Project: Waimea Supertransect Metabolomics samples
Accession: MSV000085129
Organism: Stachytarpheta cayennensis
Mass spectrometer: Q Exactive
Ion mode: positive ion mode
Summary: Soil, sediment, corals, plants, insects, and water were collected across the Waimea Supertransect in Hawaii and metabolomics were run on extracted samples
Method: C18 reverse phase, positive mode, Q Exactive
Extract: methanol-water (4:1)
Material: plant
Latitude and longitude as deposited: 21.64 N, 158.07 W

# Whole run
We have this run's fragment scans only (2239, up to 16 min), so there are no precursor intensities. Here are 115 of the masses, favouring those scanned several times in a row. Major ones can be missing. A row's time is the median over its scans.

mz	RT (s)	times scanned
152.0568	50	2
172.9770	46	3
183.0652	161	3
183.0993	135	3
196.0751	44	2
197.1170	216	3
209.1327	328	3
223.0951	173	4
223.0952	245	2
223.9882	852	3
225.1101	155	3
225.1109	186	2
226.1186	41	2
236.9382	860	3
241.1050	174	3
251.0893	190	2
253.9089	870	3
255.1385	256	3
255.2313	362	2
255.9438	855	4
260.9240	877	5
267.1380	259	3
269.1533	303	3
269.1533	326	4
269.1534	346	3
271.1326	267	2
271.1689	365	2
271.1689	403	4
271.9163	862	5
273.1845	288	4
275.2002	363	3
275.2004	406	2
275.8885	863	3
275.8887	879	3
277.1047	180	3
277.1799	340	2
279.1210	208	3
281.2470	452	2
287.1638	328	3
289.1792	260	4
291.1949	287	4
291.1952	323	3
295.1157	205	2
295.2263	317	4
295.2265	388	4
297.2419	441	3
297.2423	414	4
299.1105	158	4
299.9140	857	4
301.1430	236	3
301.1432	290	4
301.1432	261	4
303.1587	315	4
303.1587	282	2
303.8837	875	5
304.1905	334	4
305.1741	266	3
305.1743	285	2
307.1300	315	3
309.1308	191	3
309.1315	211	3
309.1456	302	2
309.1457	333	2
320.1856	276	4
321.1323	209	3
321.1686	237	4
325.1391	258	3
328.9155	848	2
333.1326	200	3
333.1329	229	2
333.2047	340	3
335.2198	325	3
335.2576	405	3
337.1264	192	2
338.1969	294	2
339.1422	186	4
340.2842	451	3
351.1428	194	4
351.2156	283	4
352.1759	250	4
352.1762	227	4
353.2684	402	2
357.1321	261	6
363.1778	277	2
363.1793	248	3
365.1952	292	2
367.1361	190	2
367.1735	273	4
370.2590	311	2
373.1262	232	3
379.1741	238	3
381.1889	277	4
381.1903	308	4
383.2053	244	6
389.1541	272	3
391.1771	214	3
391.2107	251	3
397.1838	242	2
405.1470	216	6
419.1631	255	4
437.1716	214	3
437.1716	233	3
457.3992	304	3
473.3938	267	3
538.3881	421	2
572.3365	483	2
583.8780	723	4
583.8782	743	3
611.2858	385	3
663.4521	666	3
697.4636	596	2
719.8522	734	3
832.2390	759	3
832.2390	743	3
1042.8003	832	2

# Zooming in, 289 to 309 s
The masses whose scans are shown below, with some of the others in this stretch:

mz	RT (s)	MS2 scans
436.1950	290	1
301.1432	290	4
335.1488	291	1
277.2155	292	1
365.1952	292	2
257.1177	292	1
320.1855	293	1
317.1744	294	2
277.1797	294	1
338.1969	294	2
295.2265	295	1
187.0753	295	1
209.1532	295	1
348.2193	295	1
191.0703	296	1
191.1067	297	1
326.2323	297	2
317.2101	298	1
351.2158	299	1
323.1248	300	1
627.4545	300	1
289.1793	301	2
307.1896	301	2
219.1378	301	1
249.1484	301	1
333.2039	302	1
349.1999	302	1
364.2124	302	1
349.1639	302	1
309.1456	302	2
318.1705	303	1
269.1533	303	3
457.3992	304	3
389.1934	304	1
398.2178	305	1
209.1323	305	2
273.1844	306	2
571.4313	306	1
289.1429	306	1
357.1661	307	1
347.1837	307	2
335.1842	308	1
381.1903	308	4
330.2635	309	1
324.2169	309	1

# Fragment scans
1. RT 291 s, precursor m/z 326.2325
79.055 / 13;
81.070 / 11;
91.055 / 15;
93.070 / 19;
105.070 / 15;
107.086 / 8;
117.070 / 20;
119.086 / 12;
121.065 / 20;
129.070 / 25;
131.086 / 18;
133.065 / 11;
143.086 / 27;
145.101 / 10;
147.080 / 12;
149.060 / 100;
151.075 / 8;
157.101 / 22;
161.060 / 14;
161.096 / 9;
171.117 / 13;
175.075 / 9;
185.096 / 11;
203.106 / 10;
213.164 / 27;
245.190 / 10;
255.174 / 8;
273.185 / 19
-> C18H32NO4+; most likely C18H28O4 as [M+NH4]+. No structure assigned. Confidence 0.76.
Peaks: 79.055: C6H7+ | 81.070: C6H9+ | 91.055: C7H7+ | 93.070: C7H9+ | 105.070: C8H9+ | 107.086: C8H11+ | 117.070: C9H9+ | 119.086: C9H11+ | 121.065: C8H9O+ | 129.070: C10H9+ | 131.086: C10H11+ | 133.065: C9H9O+ | 143.086: C11H11+ | 145.101: C11H13+ | 147.080: C10H11O+ | 149.060: C9H9O2+ | 151.075: C9H11O2+ | 157.101: C12H13+ | 161.060: C10H9O2+ | 161.096: C11H13O+ | 171.117: C13H15+ | 175.075: C11H11O2+ | 213.164: C16H21+ | 245.190: C17H25O+ | 255.174: C18H23O+ | 273.185: C18H25O2+ loss of 2 H2O + NH3

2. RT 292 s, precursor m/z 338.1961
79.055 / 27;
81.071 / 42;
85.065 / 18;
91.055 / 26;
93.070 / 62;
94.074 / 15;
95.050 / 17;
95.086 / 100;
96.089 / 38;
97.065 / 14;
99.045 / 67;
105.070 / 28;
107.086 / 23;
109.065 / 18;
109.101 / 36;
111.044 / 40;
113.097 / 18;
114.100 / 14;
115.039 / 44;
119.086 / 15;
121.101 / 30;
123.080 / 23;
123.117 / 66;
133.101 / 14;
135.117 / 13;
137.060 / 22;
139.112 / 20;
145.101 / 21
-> Best ion formula, uncertain: C18H28NO5+. Confidence 0.83.
Peaks: 79.055: C6H7+ | 81.071: C6H9+ | 85.065: C5H9O+ | 91.055: C7H7+ | 93.070: C7H9+ | 95.050: C6H7O+ | 95.086: C7H11+ | 97.065: C6H9O+ | 99.045: C5H7O2+ | 105.070: C8H9+ | 107.086: C8H11+ | 109.065: C7H9O+ | 109.101: C8H13+ | 111.044: C6H7O2+ | 113.097: C7H13O+ | 115.039: C5H7O3+ | 119.086: C9H11+ | 121.101: C9H13+ | 123.080: C8H11O+ | 123.117: C9H15+ | 133.101: C10H13+ | 135.117: C10H15+ | 137.060: C8H9O2+ | 139.112: C9H15O+ | 145.101: C11H13+

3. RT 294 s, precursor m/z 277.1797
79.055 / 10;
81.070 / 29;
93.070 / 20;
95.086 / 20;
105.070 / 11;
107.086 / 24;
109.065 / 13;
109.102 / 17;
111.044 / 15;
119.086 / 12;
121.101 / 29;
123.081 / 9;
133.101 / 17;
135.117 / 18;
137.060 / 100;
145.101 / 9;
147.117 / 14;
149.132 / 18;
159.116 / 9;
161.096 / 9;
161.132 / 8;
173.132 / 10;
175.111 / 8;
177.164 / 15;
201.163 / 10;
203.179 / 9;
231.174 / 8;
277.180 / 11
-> The ion is C17H25O3+. Confidence 1.00.
Peaks: 79.055: C6H7+ | 81.070: C6H9+ | 93.070: C7H9+ | 95.086: C7H11+ | 105.070: C8H9+ | 107.086: C8H11+ | 109.065: C7H9O+ | 109.102: C8H13+ | 111.044: C6H7O2+ | 119.086: C9H11+ | 121.101: C9H13+ | 123.081: C8H11O+ | 133.101: C10H13+ | 135.117: C10H15+ | 137.060: C8H9O2+ | 145.101: C11H13+ | 147.117: C11H15+ | 149.132: C11H17+ | 159.116: C12H15+ | 161.096: C11H13O+ | 161.132: C12H17+ | 173.132: C13H17+ | 175.111: C12H15O+ | 177.164: C13H21+ | 201.163: C15H21+ loss of C2H4O3 | 203.179: C15H23+ loss of C2H2O3 | 231.174: C16H23O+ loss of CH2O2 | 277.180: C17H25O3+ precursor

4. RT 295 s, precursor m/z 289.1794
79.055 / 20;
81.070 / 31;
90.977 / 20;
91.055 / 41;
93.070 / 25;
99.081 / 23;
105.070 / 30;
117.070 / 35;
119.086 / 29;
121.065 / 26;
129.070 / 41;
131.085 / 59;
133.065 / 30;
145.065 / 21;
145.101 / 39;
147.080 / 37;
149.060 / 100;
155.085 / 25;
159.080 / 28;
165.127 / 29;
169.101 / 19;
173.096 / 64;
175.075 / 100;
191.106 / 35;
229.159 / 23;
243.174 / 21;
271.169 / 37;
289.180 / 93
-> The ion is C18H25O3+. Confidence 1.00.
Peaks: 79.055: C6H7+ | 81.070: C6H9+ | 91.055: C7H7+ | 93.070: C7H9+ | 99.081: C6H11O+ | 105.070: C8H9+ | 117.070: C9H9+ | 119.086: C9H11+ | 121.065: C8H9O+ | 129.070: C10H9+ | 131.085: C10H11+ | 133.065: C9H9O+ | 145.065: C10H9O+ | 145.101: C11H13+ | 147.080: C10H11O+ | 149.060: C9H9O2+ | 155.085: C12H11+ | 159.080: C11H11O+ | 165.127: C11H17O+ | 169.101: C13H13+ | 173.096: C12H13O+ | 175.075: C11H11O2+ | 191.106: C12H15O2+ loss of C6H10O | 229.159: C16H21O+ loss of C2H4O2 | 243.174: C17H23O+ loss of CH2O2 | 271.169: C18H23O2+ loss of H2O | 289.180: C18H25O3+ precursor

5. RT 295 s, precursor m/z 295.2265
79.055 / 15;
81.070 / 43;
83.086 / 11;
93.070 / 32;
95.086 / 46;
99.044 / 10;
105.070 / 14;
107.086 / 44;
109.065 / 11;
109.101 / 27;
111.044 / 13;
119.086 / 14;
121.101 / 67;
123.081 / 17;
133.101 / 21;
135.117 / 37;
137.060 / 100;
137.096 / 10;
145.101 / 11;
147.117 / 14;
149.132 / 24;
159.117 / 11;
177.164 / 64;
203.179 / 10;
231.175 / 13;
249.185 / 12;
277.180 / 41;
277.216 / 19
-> C18H31O3+; most likely C18H30O3 as [M+H]+. No structure assigned. Confidence 0.89.
Peaks: 79.055: C6H7+ | 81.070: C6H9+ | 83.086: C6H11+ | 93.070: C7H9+ | 95.086: C7H11+ | 99.044: C5H7O2+ | 105.070: C8H9+ | 107.086: C8H11+ | 109.065: C7H9O+ | 109.101: C8H13+ | 111.044: C6H7O2+ | 119.086: C9H11+ | 121.101: C9H13+ | 123.081: C8H11O+ | 133.101: C10H13+ | 135.117: C10H15+ | 137.060: C8H9O2+ | 137.096: C9H13O+ | 145.101: C11H13+ | 147.117: C11H15+ | 149.132: C11H17+ | 159.117: C12H15+ | 177.164: C13H21+ | 203.179: C15H23+ loss of C3H8O3 | 231.175: C16H23O+ | 249.185: C16H25O2+ loss of C2H6O | 277.216: C18H29O2+ loss of H2O

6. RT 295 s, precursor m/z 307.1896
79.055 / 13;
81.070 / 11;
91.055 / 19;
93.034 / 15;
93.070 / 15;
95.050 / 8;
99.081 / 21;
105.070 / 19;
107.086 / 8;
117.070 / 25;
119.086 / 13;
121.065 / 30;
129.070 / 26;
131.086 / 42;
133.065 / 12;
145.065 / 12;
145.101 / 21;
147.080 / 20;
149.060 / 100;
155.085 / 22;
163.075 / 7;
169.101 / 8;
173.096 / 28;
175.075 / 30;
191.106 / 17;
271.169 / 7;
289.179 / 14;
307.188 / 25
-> The ion is C18H27O4+. Confidence 1.00.
Peaks: 79.055: C6H7+ | 81.070: C6H9+ | 91.055: C7H7+ | 93.034: C6H5O+ | 93.070: C7H9+ | 95.050: C6H7O+ | 99.081: C6H11O+ | 105.070: C8H9+ | 107.086: C8H11+ | 117.070: C9H9+ | 119.086: C9H11+ | 121.065: C8H9O+ | 129.070: C10H9+ | 131.086: C10H11+ | 133.065: C9H9O+ | 145.065: C10H9O+ | 145.101: C11H13+ | 147.080: C10H11O+ | 149.060: C9H9O2+ | 155.085: C12H11+ | 163.075: C10H11O2+ | 173.096: C12H13O+ | 175.075: C11H11O2+ | 191.106: C12H15O2+ | 271.169: C18H23O2+ loss of 2 H2O | 289.179: C18H25O3+ loss of H2O | 307.188: C18H27O4+ precursor

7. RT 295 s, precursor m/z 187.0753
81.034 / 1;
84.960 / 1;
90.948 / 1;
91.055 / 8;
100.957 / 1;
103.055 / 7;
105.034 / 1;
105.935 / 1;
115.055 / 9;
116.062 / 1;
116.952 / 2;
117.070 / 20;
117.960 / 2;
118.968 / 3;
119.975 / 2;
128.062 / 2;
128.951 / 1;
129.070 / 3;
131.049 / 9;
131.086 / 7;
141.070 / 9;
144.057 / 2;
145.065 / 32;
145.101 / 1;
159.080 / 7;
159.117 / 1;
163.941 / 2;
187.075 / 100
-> The ion is C12H11O2+. Confidence 1.00.
Peaks: 91.055: C7H7+ loss of C5H4O2 | 103.055: C8H7+ loss of C4H4O2 | 115.055: C9H7+ loss of C3H4O2 | 117.070: C9H9+ loss of C3H2O2 | 129.070: C10H9+ loss of C2H2O2 | 131.049: C9H7O+ loss of C3H4O | 131.086: C10H11+ loss of C2O2 | 141.070: C11H9+ loss of CH2O2 | 145.065: C10H9O+ loss of C2H2O | 159.080: C11H11O+ loss of CO | 187.075: C12H11O2+ precursor

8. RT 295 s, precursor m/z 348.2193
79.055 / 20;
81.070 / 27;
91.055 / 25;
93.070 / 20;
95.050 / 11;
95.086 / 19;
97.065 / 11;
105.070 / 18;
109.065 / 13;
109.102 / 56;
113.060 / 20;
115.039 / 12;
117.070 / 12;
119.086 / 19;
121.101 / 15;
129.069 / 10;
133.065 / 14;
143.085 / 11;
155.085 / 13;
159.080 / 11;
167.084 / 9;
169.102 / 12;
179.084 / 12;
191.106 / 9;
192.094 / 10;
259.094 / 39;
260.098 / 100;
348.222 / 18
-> Small ions: 169.102 C13H13+, 155.085 C12H11+, 143.085 C11H11+, 129.069 C10H9+, 121.101 C9H13+, 119.086 C9H11+, 117.070 C9H9+, 115.039 C5H7O3+, 109.102 C8H13+, 109.065 C7H9O+, 105.070 C8H9+, 97.065 C6H9O+, 95.086 C7H11+, 95.050 C6H7O+, 93.070 C7H9+, 91.055 C7H7+, 81.070 C6H9+, 79.055 C6H7+. Commonly read as 91.055 (benzyl or tropylium), though other structures fit. No confident formula. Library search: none.

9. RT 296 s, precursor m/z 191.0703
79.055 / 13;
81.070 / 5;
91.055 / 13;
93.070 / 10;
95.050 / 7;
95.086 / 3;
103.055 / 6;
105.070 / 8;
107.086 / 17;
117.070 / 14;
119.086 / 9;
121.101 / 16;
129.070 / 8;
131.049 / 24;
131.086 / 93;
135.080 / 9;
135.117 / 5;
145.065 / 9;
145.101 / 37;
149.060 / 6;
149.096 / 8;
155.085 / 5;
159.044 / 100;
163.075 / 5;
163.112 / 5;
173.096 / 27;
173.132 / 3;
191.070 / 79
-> The ion is C11H11O3+. Confidence 0.99.
Peaks: 79.055: C6H7+ | 91.055: C7H7+ | 93.070: C7H9+ loss of C4H2O3 | 95.050: C6H7O+ loss of C5H4O2 | 103.055: C8H7+ loss of C3H4O3 | 105.070: C8H9+ loss of C3H2O3 | 107.086: C8H11+ loss of C3O3 | 117.070: C9H9+ loss of C2H2O3 | 119.086: C9H11+ loss of C2O3 | 129.070: C10H9+ loss of CH2O3 | 131.049: C9H7O+ loss of C2H4O2 | 135.080: C9H11O+ loss of C2O2 | 145.065: C10H9O+ loss of CH2O2 | 149.060: C9H9O2+ loss of C2H2O | 159.044: C10H7O2+ loss of CH4O | 163.075: C10H11O2+ loss of CO | 191.070: C11H11O3+ precursor

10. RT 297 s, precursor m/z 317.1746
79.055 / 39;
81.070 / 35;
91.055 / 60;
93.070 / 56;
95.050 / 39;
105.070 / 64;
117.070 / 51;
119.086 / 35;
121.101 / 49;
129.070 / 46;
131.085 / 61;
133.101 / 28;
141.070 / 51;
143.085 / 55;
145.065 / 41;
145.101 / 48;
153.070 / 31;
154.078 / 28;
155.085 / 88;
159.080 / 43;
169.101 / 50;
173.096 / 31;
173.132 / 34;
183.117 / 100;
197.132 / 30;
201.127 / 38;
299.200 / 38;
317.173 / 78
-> The ion is C19H25O4+. Confidence 1.00.
Peaks: 79.055: C6H7+ | 81.070: C6H9+ | 91.055: C7H7+ | 93.070: C7H9+ | 95.050: C6H7O+ | 105.070: C8H9+ | 117.070: C9H9+ | 119.086: C9H11+ | 121.101: C9H13+ | 129.070: C10H9+ | 131.085: C10H11+ | 133.101: C10H13+ | 141.070: C11H9+ | 143.085: C11H11+ | 145.065: C10H9O+ | 145.101: C11H13+ | 153.070: C12H9+ | 154.078: C12H10+• | 155.085: C12H11+ | 159.080: C11H11O+ | 169.101: C13H13+ | 173.096: C12H13O+ | 173.132: C13H17+ | 183.117: C14H15+ | 197.132: C15H17+ | 201.127: C14H17O+ | 317.173: C19H25O4+ precursor

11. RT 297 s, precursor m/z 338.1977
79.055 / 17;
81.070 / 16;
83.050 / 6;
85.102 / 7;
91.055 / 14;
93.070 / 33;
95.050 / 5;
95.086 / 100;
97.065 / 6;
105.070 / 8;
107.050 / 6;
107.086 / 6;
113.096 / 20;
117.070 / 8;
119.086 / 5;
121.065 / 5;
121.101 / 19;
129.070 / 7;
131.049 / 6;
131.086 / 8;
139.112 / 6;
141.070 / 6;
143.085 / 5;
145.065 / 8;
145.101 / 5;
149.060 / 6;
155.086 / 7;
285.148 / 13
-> Best ion formula, uncertain: C18H28NO5+. Confidence 0.53.
Peaks: 79.055: C6H7+ | 81.070: C6H9+ | 83.050: C5H7O+ | 85.102: C6H13+ | 91.055: C7H7+ | 93.070: C7H9+ | 95.050: C6H7O+ | 95.086: C7H11+ | 97.065: C6H9O+ | 105.070: C8H9+ | 107.050: C7H7O+ | 107.086: C8H11+ | 113.096: C7H13O+ | 117.070: C9H9+ | 119.086: C9H11+ | 121.065: C8H9O+ | 121.101: C9H13+ | 129.070: C10H9+ | 131.049: C9H7O+ | 131.086: C10H11+ | 139.112: C9H15O+ | 141.070: C11H9+ | 143.085: C11H11+ | 145.065: C10H9O+ | 145.101: C11H13+ | 149.060: C9H9O2+ | 155.086: C12H11+ | 285.148: C18H21O3+ loss of 2 H2O + NH3

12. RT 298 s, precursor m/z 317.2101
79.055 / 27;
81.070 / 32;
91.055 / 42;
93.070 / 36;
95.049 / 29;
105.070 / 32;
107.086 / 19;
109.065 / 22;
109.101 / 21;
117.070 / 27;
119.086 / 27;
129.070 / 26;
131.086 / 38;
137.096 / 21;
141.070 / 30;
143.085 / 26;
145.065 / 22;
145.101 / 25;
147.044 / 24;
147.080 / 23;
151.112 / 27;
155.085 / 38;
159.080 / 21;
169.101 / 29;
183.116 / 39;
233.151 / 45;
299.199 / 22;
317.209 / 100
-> The ion is C20H29O3+. A better scan would help confirm this. Confidence 0.98.
Peaks: 79.055: C6H7+ | 81.070: C6H9+ | 91.055: C7H7+ | 93.070: C7H9+ | 95.049: C6H7O+ | 105.070: C8H9+ | 107.086: C8H11+ | 109.065: C7H9O+ | 109.101: C8H13+ | 117.070: C9H9+ | 119.086: C9H11+ | 129.070: C10H9+ | 131.086: C10H11+ | 137.096: C9H13O+ | 141.070: C11H9+ | 143.085: C11H11+ | 145.065: C10H9O+ | 145.101: C11H13+ | 147.044: C9H7O2+ | 147.080: C10H11O+ | 151.112: C10H15O+ | 155.085: C12H11+ | 159.080: C11H11O+ | 169.101: C13H13+ | 183.116: C14H15+ | 299.199: C20H27O2+ loss of H2O | 317.209: C20H29O3+ precursor

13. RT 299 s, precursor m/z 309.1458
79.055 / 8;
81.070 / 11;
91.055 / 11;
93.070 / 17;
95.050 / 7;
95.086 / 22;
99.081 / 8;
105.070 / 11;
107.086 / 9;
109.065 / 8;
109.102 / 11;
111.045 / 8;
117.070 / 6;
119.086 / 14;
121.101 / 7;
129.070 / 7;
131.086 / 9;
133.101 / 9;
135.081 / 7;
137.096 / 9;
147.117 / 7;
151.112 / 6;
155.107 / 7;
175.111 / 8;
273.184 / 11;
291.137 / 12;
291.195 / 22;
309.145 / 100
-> Neutral losses: H2O to 291.137. Small ions: 147.117 C11H15+, 133.101 C10H13+, 131.086 C10H11+, 129.070 C10H9+, 121.101 C9H13+, 119.086 C9H11+, 117.070 C9H9+, 111.045 C6H7O2+, 109.102 C8H13+, 107.086 C8H11+, 105.070 C8H9+, 99.081 C6H11O+, 95.086 C7H11+, 95.050 C6H7O+, 93.070 C7H9+, 91.055 C7H7+, 81.070 C6H9+, 79.055 C6H7+. Commonly read as 91.055 (benzyl or tropylium), though other structures fit. No confident formula. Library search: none.

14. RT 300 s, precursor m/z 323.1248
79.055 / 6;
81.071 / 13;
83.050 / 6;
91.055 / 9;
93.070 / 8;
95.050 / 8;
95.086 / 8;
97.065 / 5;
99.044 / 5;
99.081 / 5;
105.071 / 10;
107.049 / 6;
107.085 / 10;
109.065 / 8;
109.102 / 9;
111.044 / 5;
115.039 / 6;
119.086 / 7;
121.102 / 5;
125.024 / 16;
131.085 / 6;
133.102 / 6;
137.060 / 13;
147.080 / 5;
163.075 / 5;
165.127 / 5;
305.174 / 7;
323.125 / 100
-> The ion is C18H20NaO4+. This ion alone may not settle the call. Confidence 0.98.
Peaks: 79.055: C6H7+ | 81.071: C6H9+ | 83.050: C5H7O+ | 91.055: C7H7+ | 93.070: C7H9+ | 95.050: C6H7O+ | 95.086: C7H11+ | 97.065: C6H9O+ | 99.044: C5H7O2+ | 99.081: C6H11O+ | 105.071: C8H9+ | 107.049: C7H7O+ | 107.085: C8H11+ | 109.065: C7H9O+ | 109.102: C8H13+ | 111.044: C6H7O2+ | 115.039: C5H7O3+ | 119.086: C9H11+ | 121.102: C9H13+ | 125.024: C6H5O3+ | 131.085: C10H11+ | 133.102: C10H13+ | 137.060: C8H9O2+ | 147.080: C10H11O+ | 163.075: C10H11O2+ | 165.127: C11H17O+ | 323.125: C18H20NaO4+ precursor

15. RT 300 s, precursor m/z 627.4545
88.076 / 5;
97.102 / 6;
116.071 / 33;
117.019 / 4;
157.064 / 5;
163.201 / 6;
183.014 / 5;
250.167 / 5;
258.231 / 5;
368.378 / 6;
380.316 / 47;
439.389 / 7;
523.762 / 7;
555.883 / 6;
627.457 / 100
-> Small ions: 117.019 C4H5O4+, 116.071 C5H10NO2+, 97.102 C7H13+, 88.076 C4H10NO+. No confident formula. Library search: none.

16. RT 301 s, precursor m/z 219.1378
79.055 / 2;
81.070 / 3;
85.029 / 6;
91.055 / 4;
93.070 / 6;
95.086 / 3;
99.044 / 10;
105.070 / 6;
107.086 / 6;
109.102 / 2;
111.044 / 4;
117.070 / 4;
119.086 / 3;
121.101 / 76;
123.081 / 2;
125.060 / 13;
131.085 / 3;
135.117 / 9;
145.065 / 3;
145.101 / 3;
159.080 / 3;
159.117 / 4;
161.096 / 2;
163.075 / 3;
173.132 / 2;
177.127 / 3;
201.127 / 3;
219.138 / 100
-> The ion is C14H19O2+. Confidence 1.00.
Peaks: 81.070: C6H9+ | 85.029: C4H5O2+ | 91.055: C7H7+ | 93.070: C7H9+ | 99.044: C5H7O2+ | 105.070: C8H9+ | 107.086: C8H11+ | 111.044: C6H7O2+ | 117.070: C9H9+ | 119.086: C9H11+ | 121.101: C9H13+ loss of C5H6O2 | 125.060: C7H9O2+ loss of C7H10 | 131.085: C10H11+ loss of C4H8O2 | 135.117: C10H15+ loss of C4H4O2 | 159.117: C12H15+ loss of C2H4O2 | 163.075: C10H11O2+ loss of C4H8 | 201.127: C14H17O+ loss of H2O | 219.138: C14H19O2+ precursor

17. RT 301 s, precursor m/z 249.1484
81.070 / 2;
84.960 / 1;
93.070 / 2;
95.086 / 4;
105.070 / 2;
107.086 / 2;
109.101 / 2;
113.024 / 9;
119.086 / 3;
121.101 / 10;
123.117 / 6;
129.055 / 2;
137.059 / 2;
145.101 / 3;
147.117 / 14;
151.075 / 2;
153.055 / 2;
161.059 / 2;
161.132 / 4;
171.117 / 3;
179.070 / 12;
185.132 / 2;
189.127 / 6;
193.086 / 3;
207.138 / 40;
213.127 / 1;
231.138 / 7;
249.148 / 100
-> The ion is C15H21O3+. Confidence 1.00.
Peaks: 81.070: C6H9+ | 95.086: C7H11+ | 105.070: C8H9+ | 113.024: C5H5O3+ | 119.086: C9H11+ | 121.101: C9H13+ | 123.117: C9H15+ | 137.059: C8H9O2+ | 145.101: C11H13+ | 147.117: C11H15+ | 151.075: C9H11O2+ loss of C6H10O | 153.055: C8H9O3+ loss of C7H12 | 161.132: C12H17+ loss of C3H4O3 | 171.117: C13H15+ loss of C2H6O3 | 179.070: C10H11O3+ loss of C5H10 | 185.132: C14H17+ loss of CH2O2 + H2O | 189.127: C13H17O+ loss of C2H4O2 | 193.086: C11H13O3+ loss of C4H8 | 207.138: C13H19O2+ loss of C2H2O | 231.138: C15H19O2+ loss of H2O | 249.148: C15H21O3+ precursor

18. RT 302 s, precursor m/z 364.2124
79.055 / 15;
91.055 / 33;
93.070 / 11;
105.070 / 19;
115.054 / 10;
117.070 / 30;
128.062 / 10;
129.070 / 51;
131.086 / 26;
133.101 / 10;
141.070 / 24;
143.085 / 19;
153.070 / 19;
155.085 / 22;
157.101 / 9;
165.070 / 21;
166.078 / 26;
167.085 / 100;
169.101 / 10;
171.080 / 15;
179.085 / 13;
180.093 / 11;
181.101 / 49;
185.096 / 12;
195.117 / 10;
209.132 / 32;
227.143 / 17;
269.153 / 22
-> C20H30NO5+; most likely C20H26O5 as [M+NH4]+. No structure assigned. Confidence 0.95. Likely class: Fatty Acyls.
Peaks: 79.055: C6H7+ | 91.055: C7H7+ | 93.070: C7H9+ | 105.070: C8H9+ | 115.054: C9H7+ | 117.070: C9H9+ | 128.062: C10H8+• | 129.070: C10H9+ | 131.086: C10H11+ | 133.101: C10H13+ | 141.070: C11H9+ | 143.085: C11H11+ | 153.070: C12H9+ | 155.085: C12H11+ | 157.101: C12H13+ | 165.070: C13H9+ | 166.078: C13H10+• | 167.085: C13H11+ | 169.101: C13H13+ | 171.080: C12H11O+ | 179.085: C14H11+ | 180.093: C14H12+• | 181.101: C14H13+ | 185.096: C13H13O+ | 195.117: C15H15+ | 227.143: C16H19O+ | 269.153: C18H21O2+

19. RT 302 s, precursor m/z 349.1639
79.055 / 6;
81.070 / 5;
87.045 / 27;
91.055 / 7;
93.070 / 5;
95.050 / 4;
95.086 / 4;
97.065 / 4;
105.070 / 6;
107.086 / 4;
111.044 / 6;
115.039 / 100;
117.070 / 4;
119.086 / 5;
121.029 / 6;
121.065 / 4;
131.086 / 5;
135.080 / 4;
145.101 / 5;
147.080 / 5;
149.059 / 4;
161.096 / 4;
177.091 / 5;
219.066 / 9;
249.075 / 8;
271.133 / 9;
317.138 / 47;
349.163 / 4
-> The ion is C19H25O6+. Confidence 0.99.
Peaks: 79.055: C6H7+ | 81.070: C6H9+ | 87.045: C4H7O2+ | 91.055: C7H7+ | 93.070: C7H9+ | 95.050: C6H7O+ | 95.086: C7H11+ | 105.070: C8H9+ | 107.086: C8H11+ | 111.044: C6H7O2+ | 115.039: C5H7O3+ | 117.070: C9H9+ | 119.086: C9H11+ | 121.029: C7H5O2+ | 121.065: C8H9O+ | 131.086: C10H11+ | 145.101: C11H13+ | 147.080: C10H11O+ | 149.059: C9H9O2+ | 177.091: C11H13O2+ | 219.066: C12H11O4+ | 249.075: C13H13O5+ | 271.133: C17H19O3+ loss of C2H6O3 | 317.138: C18H21O5+ loss of CH4O | 349.163: C19H25O6+ precursor

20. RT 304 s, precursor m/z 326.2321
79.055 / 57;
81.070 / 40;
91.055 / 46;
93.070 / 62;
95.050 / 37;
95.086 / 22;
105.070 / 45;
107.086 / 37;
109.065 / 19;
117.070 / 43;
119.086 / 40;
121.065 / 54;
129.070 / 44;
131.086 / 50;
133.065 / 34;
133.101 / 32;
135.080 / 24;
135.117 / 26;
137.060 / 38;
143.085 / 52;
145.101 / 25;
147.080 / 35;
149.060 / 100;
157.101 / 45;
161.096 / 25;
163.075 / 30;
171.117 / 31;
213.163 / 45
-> The ion is C18H32NO4+. Confidence 0.99.
Peaks: 79.055: C6H7+ | 81.070: C6H9+ | 91.055: C7H7+ | 93.070: C7H9+ | 95.050: C6H7O+ | 95.086: C7H11+ | 105.070: C8H9+ | 107.086: C8H11+ | 109.065: C7H9O+ | 117.070: C9H9+ | 119.086: C9H11+ | 121.065: C8H9O+ | 129.070: C10H9+ | 131.086: C10H11+ | 133.065: C9H9O+ | 133.101: C10H13+ | 135.080: C9H11O+ | 135.117: C10H15+ | 137.060: C8H9O2+ | 143.085: C11H11+ | 145.101: C11H13+ | 147.080: C10H11O+ | 149.060: C9H9O2+ | 157.101: C12H13+ | 161.096: C11H13O+ | 163.075: C10H11O2+ | 171.117: C13H15+ | 213.163: C16H21+

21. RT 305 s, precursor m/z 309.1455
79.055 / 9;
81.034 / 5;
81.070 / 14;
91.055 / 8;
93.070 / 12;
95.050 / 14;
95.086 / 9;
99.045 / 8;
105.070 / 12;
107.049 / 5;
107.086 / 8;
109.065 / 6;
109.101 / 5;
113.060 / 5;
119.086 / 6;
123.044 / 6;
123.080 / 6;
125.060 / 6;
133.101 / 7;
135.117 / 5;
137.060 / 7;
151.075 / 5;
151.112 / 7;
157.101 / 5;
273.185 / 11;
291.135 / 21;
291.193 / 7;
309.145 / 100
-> The ion is C18H22NaO3+. This ion alone may not settle the call. Confidence 0.96.
Peaks: 79.055: C6H7+ | 81.034: C5H5O+ | 81.070: C6H9+ | 91.055: C7H7+ | 93.070: C7H9+ | 95.050: C6H7O+ | 95.086: C7H11+ | 99.045: C5H7O2+ | 105.070: C8H9+ | 107.049: C7H7O+ | 107.086: C8H11+ | 109.065: C7H9O+ | 109.101: C8H13+ | 113.060: C6H9O2+ | 119.086: C9H11+ | 123.044: C7H7O2+ | 123.080: C8H11O+ | 125.060: C7H9O2+ | 133.101: C10H13+ | 135.117: C10H15+ | 137.060: C8H9O2+ | 151.075: C9H11O2+ | 151.112: C10H15O+ | 157.101: C12H13+ | 291.135: C18H20NaO2+ loss of H2O | 309.145: C18H22NaO3+ precursor

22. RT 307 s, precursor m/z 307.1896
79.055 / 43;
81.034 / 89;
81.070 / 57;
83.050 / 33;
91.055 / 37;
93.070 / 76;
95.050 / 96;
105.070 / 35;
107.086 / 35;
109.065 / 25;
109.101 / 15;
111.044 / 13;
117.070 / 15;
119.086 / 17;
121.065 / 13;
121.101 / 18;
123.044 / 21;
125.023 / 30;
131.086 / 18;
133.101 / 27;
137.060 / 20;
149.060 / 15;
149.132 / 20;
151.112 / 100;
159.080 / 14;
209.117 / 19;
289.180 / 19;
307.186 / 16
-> The ion is C18H27O4+. This ion alone may not settle the call. Confidence 0.96.
Peaks: 79.055: C6H7+ | 81.034: C5H5O+ | 81.070: C6H9+ | 83.050: C5H7O+ | 91.055: C7H7+ | 93.070: C7H9+ | 95.050: C6H7O+ | 105.070: C8H9+ | 107.086: C8H11+ | 109.065: C7H9O+ | 109.101: C8H13+ | 111.044: C6H7O2+ | 117.070: C9H9+ | 119.086: C9H11+ | 121.065: C8H9O+ | 121.101: C9H13+ | 123.044: C7H7O2+ | 125.023: C6H5O3+ | 131.086: C10H11+ | 133.101: C10H13+ | 137.060: C8H9O2+ | 149.060: C9H9O2+ | 149.132: C11H17+ | 151.112: C10H15O+ | 159.080: C11H11O+ | 209.117: C12H17O3+ loss of C6H10O | 289.180: C18H25O3+ loss of H2O

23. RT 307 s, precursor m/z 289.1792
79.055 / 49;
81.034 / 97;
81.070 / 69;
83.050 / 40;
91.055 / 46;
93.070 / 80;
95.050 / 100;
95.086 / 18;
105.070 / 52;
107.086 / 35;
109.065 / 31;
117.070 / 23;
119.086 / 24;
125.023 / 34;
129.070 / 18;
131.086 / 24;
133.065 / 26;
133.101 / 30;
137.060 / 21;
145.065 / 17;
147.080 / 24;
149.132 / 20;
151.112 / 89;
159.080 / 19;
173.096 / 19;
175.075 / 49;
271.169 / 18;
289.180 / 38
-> The ion is C18H25O3+. Confidence 0.99.
Peaks: 79.055: C6H7+ | 81.034: C5H5O+ | 81.070: C6H9+ | 83.050: C5H7O+ | 91.055: C7H7+ | 93.070: C7H9+ | 95.050: C6H7O+ | 95.086: C7H11+ | 105.070: C8H9+ | 107.086: C8H11+ | 109.065: C7H9O+ | 117.070: C9H9+ | 119.086: C9H11+ | 125.023: C6H5O3+ | 129.070: C10H9+ | 131.086: C10H11+ | 133.065: C9H9O+ | 133.101: C10H13+ | 137.060: C8H9O2+ | 145.065: C10H9O+ | 147.080: C10H11O+ | 149.132: C11H17+ | 151.112: C10H15O+ | 159.080: C11H11O+ | 173.096: C12H13O+ | 175.075: C11H11O2+ | 271.169: C18H23O2+ loss of H2O | 289.180: C18H25O3+ precursor

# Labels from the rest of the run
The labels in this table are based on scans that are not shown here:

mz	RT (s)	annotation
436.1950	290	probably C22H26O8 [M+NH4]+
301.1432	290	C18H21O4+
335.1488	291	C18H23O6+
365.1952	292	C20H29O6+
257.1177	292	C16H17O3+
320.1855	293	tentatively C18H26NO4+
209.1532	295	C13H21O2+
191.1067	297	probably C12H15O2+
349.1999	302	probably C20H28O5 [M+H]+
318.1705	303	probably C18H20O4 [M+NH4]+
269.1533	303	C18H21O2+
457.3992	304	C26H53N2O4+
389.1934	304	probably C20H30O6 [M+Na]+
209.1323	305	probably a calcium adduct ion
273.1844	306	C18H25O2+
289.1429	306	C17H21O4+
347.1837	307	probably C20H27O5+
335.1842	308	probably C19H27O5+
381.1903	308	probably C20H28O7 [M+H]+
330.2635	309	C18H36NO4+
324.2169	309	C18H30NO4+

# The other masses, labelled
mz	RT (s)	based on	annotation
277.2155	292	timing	probably [M+H-H2O]+ of the molecule that gives 295.2265 (C18H30O3)
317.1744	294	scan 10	C19H25O4+
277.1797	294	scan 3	C17H25O3+
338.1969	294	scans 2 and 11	tentatively C18H28NO5+
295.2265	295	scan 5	probably C18H30O3 [M+H]+
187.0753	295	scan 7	C12H11O2+
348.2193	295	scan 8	unknown
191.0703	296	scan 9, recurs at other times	C11H11O3+ (perhaps background, or a peak's tail)
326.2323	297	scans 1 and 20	probably C18H28O4 [M+NH4]+
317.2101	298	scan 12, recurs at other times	probably C20H29O3+ (perhaps background, or a peak's tail)
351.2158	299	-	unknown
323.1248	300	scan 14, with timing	probably [M+Na]+ of the molecule that gives 318.1705 (C18H20O4)
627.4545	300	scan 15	unknown
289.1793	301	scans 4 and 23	C18H25O3+
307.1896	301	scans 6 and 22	C18H27O4+
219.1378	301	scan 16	C14H19O2+
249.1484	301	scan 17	C15H21O3+
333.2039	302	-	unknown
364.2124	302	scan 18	probably C20H26O5 [M+NH4]+
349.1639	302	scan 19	C19H25O6+
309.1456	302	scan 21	probably C18H22NaO3+
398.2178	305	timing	probably [M+NH4]+ of the molecule that gives 381.1903 (C20H28O7)
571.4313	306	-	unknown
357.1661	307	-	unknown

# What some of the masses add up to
- At 295 s, 2 masses probably come from one molecule, C18H30O3: 295.2265 [M+H]+ and 277.2155 [M+H-H2O]+.
- At 303 s, 2 masses probably come from one molecule, C18H20O4: 318.1705 [M+NH4]+ and 323.1248 [M+Na]+.
- At 308 s, 2 masses probably come from one molecule, C20H28O7: 381.1903 [M+H]+ and 398.2178 [M+NH4]+.